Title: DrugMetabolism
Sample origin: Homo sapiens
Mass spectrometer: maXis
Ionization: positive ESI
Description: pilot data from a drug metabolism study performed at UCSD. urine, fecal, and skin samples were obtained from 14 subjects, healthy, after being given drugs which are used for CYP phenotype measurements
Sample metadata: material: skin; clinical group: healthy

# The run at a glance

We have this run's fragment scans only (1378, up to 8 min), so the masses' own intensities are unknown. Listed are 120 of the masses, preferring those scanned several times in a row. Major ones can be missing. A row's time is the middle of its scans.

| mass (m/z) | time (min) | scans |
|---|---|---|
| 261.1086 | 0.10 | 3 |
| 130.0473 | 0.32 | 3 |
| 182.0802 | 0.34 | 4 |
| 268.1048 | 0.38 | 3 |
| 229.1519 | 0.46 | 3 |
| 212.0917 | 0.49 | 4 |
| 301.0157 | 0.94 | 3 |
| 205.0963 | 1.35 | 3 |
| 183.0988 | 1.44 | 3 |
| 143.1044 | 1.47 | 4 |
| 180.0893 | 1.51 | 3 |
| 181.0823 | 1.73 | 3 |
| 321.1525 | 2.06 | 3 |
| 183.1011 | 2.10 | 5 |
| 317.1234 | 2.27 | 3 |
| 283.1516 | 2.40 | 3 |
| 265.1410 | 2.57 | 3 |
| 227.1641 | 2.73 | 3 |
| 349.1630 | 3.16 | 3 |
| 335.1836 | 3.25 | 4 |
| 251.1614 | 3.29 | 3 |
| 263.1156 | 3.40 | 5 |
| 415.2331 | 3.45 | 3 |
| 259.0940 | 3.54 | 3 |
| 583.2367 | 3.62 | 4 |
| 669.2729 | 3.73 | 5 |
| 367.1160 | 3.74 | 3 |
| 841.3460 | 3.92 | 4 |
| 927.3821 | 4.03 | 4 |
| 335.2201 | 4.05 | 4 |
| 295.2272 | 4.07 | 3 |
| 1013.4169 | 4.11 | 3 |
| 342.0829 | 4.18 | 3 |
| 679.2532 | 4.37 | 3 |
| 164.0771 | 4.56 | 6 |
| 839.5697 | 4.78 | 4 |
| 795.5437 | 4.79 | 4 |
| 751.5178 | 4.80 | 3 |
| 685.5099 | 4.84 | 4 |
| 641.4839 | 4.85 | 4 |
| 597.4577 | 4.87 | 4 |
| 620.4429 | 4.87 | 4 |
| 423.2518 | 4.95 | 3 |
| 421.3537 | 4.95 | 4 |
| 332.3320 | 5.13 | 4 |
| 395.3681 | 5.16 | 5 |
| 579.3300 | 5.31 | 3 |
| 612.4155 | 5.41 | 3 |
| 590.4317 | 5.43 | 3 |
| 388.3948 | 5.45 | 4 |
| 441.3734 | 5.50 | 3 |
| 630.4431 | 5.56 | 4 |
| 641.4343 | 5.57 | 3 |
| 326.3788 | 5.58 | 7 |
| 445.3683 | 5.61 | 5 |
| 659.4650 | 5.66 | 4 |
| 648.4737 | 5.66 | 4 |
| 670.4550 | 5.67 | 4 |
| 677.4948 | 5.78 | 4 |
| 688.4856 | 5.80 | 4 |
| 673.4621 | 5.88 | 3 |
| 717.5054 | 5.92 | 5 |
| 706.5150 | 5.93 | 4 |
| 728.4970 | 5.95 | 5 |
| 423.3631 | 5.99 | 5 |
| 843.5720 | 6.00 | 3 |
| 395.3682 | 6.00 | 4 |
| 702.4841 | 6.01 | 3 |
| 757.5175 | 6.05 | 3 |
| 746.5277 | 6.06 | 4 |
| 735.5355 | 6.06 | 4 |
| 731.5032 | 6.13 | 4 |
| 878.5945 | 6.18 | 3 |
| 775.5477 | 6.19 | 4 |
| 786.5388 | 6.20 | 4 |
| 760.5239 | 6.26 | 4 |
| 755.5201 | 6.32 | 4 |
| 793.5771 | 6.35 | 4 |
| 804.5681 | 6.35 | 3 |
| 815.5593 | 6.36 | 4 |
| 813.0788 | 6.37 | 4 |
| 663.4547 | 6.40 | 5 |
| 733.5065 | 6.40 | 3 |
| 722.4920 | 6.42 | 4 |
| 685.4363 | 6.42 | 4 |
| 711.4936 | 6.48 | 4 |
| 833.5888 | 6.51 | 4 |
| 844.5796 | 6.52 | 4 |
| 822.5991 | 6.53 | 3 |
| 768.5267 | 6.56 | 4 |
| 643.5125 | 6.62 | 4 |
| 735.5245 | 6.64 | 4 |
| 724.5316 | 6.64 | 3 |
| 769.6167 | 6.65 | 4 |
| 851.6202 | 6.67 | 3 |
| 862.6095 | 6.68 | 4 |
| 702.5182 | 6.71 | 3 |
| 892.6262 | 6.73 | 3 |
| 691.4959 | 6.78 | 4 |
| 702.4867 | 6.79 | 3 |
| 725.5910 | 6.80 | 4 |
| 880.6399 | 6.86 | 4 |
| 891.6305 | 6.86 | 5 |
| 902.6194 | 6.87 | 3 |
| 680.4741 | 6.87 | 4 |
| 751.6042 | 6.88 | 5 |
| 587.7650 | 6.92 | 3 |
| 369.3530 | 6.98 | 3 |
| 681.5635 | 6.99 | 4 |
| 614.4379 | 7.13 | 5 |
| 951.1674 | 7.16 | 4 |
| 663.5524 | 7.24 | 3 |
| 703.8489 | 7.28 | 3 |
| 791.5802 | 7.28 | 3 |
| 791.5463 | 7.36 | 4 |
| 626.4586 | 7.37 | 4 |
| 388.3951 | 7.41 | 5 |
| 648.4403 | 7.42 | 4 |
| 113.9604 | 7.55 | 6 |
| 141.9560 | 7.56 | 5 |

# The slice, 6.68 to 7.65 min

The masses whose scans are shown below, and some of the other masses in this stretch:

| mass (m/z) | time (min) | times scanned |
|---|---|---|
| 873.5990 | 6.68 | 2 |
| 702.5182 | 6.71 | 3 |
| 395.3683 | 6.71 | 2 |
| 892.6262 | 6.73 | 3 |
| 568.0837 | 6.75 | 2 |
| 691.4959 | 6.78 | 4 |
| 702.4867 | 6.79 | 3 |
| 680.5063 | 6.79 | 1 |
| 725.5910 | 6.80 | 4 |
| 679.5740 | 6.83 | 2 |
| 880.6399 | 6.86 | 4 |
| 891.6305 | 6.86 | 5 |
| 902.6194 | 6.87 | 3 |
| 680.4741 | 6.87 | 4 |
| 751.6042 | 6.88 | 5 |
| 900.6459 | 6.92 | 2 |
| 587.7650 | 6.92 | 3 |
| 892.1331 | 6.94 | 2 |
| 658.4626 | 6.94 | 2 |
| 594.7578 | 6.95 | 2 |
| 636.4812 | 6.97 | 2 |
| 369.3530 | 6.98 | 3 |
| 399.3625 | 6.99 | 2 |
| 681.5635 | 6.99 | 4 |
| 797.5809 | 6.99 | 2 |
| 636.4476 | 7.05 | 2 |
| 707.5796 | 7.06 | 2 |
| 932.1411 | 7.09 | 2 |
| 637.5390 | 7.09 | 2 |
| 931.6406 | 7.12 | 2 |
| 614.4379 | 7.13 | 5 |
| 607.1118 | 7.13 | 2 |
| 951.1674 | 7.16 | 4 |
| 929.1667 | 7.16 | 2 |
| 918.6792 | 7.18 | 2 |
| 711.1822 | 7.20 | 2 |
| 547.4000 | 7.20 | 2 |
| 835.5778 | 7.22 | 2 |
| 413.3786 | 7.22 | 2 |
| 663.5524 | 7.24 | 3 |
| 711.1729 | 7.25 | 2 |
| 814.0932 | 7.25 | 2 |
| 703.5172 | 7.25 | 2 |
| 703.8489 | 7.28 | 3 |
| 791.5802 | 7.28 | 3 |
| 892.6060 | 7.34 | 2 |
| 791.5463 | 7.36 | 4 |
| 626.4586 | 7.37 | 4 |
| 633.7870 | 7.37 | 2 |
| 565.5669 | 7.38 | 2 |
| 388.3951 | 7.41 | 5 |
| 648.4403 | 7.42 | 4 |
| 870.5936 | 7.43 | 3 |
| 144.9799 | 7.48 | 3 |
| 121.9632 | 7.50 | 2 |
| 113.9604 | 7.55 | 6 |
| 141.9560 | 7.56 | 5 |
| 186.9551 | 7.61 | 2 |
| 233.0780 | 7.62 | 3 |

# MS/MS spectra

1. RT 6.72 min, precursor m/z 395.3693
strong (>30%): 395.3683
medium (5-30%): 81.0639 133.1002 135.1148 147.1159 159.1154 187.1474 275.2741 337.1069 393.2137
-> Best ion formula, uncertain: C29H47+. This scan alone may not settle the call. Estimated probability 0.81.
Fragment ions:
395.3683: C29H47+ precursor
275.2741: C20H35+
187.1474: C14H19+
159.1154: C12H15+
147.1159: C11H15+
135.1148: C10H15+
133.1002: C10H13+

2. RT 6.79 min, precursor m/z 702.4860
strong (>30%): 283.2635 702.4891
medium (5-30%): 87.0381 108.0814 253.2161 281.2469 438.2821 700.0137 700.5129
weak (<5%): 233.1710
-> Low-mass fragments fit 108.0814 C7H10N+. No confident formula. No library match.

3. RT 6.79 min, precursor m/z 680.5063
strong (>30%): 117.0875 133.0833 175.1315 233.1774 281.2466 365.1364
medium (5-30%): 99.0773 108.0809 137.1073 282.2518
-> Low-mass fragments fit 137.1073 C8H13N2+, 108.0809 C7H10N+. No confident formula. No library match.

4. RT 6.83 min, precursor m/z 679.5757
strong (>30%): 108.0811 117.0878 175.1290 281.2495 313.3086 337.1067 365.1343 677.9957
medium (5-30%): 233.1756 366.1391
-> Best ion formula, uncertain: C38H79O9+.

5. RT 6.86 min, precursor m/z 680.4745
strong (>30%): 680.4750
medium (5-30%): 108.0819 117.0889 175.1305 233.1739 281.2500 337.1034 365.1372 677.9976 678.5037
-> Low-mass fragments fit 108.0819 C7H10N+. No confident formula. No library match.

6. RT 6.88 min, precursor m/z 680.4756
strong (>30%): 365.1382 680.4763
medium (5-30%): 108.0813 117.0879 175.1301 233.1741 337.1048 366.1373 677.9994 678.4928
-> Low-mass fragments fit 108.0813 C7H10N+. No confident formula. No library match.

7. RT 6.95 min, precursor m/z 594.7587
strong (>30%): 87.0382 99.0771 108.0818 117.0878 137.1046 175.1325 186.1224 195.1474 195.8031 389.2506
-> Low-mass fragments fit 108.0818 C7H10N+. No confident formula. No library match.

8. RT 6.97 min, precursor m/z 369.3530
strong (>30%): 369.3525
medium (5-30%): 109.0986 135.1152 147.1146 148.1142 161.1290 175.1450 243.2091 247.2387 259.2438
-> Tentatively Cholesterol, CC(C)CCCC(C)C1CCC2C3CC=C4CC(O)CCC4(C)C3CCC12C or a related isomer (C27H46O, [M+H-H2O]+).

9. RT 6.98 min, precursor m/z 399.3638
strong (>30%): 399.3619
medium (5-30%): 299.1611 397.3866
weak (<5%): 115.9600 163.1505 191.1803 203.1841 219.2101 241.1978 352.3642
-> Best ion formula, uncertain: C28H47O+. This scan alone may not settle the call.

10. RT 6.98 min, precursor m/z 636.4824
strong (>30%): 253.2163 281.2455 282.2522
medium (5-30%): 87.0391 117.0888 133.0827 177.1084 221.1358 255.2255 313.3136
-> No confident formula. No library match.

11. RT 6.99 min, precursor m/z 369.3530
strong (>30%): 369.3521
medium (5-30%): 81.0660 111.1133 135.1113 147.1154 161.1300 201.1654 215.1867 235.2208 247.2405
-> Tentatively Cholesterol, CC(C)CCCC(C)C1CCC2C3CC=C4CC(O)CCC4(C)C3CCC12C or a related isomer (C27H46O, [M+H-H2O]+).

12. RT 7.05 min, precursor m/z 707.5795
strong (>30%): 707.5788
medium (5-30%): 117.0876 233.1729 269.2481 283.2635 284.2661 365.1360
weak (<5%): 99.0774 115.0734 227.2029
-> No confident formula. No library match.

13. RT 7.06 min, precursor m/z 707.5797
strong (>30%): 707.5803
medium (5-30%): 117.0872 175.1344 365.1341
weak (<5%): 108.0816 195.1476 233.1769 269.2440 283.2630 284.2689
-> Low-mass fragments fit 108.0816 C7H10N+. No confident formula. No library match.

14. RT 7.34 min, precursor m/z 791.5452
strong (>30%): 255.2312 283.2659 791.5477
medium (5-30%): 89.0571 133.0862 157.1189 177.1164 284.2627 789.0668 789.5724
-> No confident formula. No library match.

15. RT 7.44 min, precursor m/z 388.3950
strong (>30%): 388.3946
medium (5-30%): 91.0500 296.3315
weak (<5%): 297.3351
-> Tentatively N-Benzyldimethylstearyl ammonium, CCCCCCCCCCCCCCCCCC[N+](C)(C)Cc1ccccc1 or a related isomer (C27H50N, [M]+). Estimated probability 0.65.
Fragment ions:
388.3946: C27H50N+ precursor
296.3315: C20H42N+

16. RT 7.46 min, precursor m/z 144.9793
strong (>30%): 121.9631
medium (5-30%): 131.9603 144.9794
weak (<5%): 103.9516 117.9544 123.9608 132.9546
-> Likely inorganic or metal-containing ion. This scan alone may not settle the call. Estimated probability 0.63.

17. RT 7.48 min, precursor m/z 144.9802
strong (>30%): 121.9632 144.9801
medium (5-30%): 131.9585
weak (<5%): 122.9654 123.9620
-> Likely inorganic or metal-containing ion. This scan alone may not settle the call. Estimated probability 0.68.

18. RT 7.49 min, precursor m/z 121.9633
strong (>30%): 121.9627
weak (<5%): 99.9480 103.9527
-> Likely inorganic or metal-containing ion. This scan alone may not settle the call. Estimated probability 0.78.

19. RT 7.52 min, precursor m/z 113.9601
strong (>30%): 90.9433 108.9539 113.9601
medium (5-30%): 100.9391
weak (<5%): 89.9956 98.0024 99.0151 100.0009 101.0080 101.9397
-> Likely inorganic or metal-containing ion. Estimated probability 0.80.

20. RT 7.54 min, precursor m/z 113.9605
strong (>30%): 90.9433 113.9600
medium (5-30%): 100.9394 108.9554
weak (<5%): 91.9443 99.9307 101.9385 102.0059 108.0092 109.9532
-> Likely inorganic or metal-containing ion. Estimated probability 0.80.

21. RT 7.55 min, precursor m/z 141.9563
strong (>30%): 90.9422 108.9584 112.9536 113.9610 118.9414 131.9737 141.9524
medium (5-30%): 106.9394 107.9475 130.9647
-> Likely inorganic or metal-containing ion. Estimated probability 0.80.

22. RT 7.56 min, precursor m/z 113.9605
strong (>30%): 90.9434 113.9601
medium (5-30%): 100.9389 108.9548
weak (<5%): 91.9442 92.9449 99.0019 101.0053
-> Likely inorganic or metal-containing ion. Estimated probability 0.80.

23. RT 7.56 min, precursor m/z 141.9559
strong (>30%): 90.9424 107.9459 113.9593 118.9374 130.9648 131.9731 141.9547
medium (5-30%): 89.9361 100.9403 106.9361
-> Likely inorganic or metal-containing ion. Estimated probability 0.80.

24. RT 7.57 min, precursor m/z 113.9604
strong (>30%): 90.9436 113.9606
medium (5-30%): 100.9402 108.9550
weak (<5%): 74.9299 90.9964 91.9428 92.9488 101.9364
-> Likely inorganic or metal-containing ion. Estimated probability 0.80.

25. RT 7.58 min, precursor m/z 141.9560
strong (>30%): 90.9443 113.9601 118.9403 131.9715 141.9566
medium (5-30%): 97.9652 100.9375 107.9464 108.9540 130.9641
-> Likely inorganic or metal-containing ion. Estimated probability 0.80.

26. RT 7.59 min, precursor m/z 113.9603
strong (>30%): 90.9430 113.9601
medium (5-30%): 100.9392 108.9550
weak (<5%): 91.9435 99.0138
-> Likely inorganic or metal-containing ion. Estimated probability 0.80.

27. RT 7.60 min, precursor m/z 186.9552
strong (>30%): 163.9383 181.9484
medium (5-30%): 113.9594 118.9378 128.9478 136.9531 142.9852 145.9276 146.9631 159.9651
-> Likely inorganic or metal-containing ion. This scan alone may not settle the call. Estimated probability 0.78.

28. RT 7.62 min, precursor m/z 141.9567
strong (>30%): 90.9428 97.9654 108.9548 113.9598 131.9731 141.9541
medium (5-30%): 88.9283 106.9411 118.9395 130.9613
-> Likely inorganic or metal-containing ion. Estimated probability 0.80.

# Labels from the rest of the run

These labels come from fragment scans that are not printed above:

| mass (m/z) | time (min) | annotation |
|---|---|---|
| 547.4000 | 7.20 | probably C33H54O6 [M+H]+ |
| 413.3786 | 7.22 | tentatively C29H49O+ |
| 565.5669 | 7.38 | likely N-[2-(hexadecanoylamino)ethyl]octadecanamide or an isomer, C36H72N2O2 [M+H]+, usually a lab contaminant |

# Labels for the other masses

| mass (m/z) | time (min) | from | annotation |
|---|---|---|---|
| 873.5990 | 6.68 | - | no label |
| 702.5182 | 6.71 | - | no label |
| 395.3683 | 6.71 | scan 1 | tentatively C29H47+ |
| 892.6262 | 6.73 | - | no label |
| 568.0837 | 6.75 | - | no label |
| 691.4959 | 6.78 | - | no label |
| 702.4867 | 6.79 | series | likely a PEG-type polymer or detergent, in a series with steps of C2H4O |
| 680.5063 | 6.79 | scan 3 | no label |
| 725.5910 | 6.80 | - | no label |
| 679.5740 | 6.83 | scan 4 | tentatively C38H79O9+ |
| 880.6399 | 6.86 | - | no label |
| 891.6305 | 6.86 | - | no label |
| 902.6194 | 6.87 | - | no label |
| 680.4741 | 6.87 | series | likely a PEG-type polymer or detergent, in a series with steps of C2H4O |
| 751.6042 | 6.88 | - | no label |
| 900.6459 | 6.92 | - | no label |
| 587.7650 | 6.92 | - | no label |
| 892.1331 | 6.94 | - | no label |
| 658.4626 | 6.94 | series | likely a PEG-type polymer or detergent, in a series with steps of C2H4O |
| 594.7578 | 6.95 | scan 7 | no label |
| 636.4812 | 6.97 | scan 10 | no label |
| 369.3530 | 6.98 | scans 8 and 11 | tentatively Cholesterol or an isomer, C27H46O [M+H-H2O]+ |
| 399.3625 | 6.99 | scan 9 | tentatively C28H47O+ |
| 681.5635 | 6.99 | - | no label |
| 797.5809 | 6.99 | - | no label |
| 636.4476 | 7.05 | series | likely a PEG-type polymer or detergent, in a series with steps of C2H4O |
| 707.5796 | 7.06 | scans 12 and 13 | no label |
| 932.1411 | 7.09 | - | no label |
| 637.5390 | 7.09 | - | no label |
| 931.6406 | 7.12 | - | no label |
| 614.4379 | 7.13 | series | likely a PEG-type polymer or detergent, in a series with steps of C2H4O |
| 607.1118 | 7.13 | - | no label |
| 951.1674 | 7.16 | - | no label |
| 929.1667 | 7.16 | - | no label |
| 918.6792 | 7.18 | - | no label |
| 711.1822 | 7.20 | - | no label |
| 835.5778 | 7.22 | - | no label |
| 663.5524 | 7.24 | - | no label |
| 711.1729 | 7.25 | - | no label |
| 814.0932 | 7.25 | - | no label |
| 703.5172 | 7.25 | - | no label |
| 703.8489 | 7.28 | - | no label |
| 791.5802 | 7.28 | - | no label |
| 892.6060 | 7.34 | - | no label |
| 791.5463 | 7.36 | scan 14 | no label |
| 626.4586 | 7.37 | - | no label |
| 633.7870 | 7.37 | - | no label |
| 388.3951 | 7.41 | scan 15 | tentatively N-Benzyldimethylstearyl ammonium or an isomer, C27H50N [M]+, usually a lab contaminant |
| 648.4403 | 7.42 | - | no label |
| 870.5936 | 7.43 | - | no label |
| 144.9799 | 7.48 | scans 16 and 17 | probably an inorganic or metal-containing ion |
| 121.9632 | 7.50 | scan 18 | probably an inorganic or metal-containing ion |
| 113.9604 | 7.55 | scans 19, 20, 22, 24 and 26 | probably an inorganic or metal-containing ion |
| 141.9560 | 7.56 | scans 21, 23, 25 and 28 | probably an inorganic or metal-containing ion |
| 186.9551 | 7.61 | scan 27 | probably an inorganic or metal-containing ion |
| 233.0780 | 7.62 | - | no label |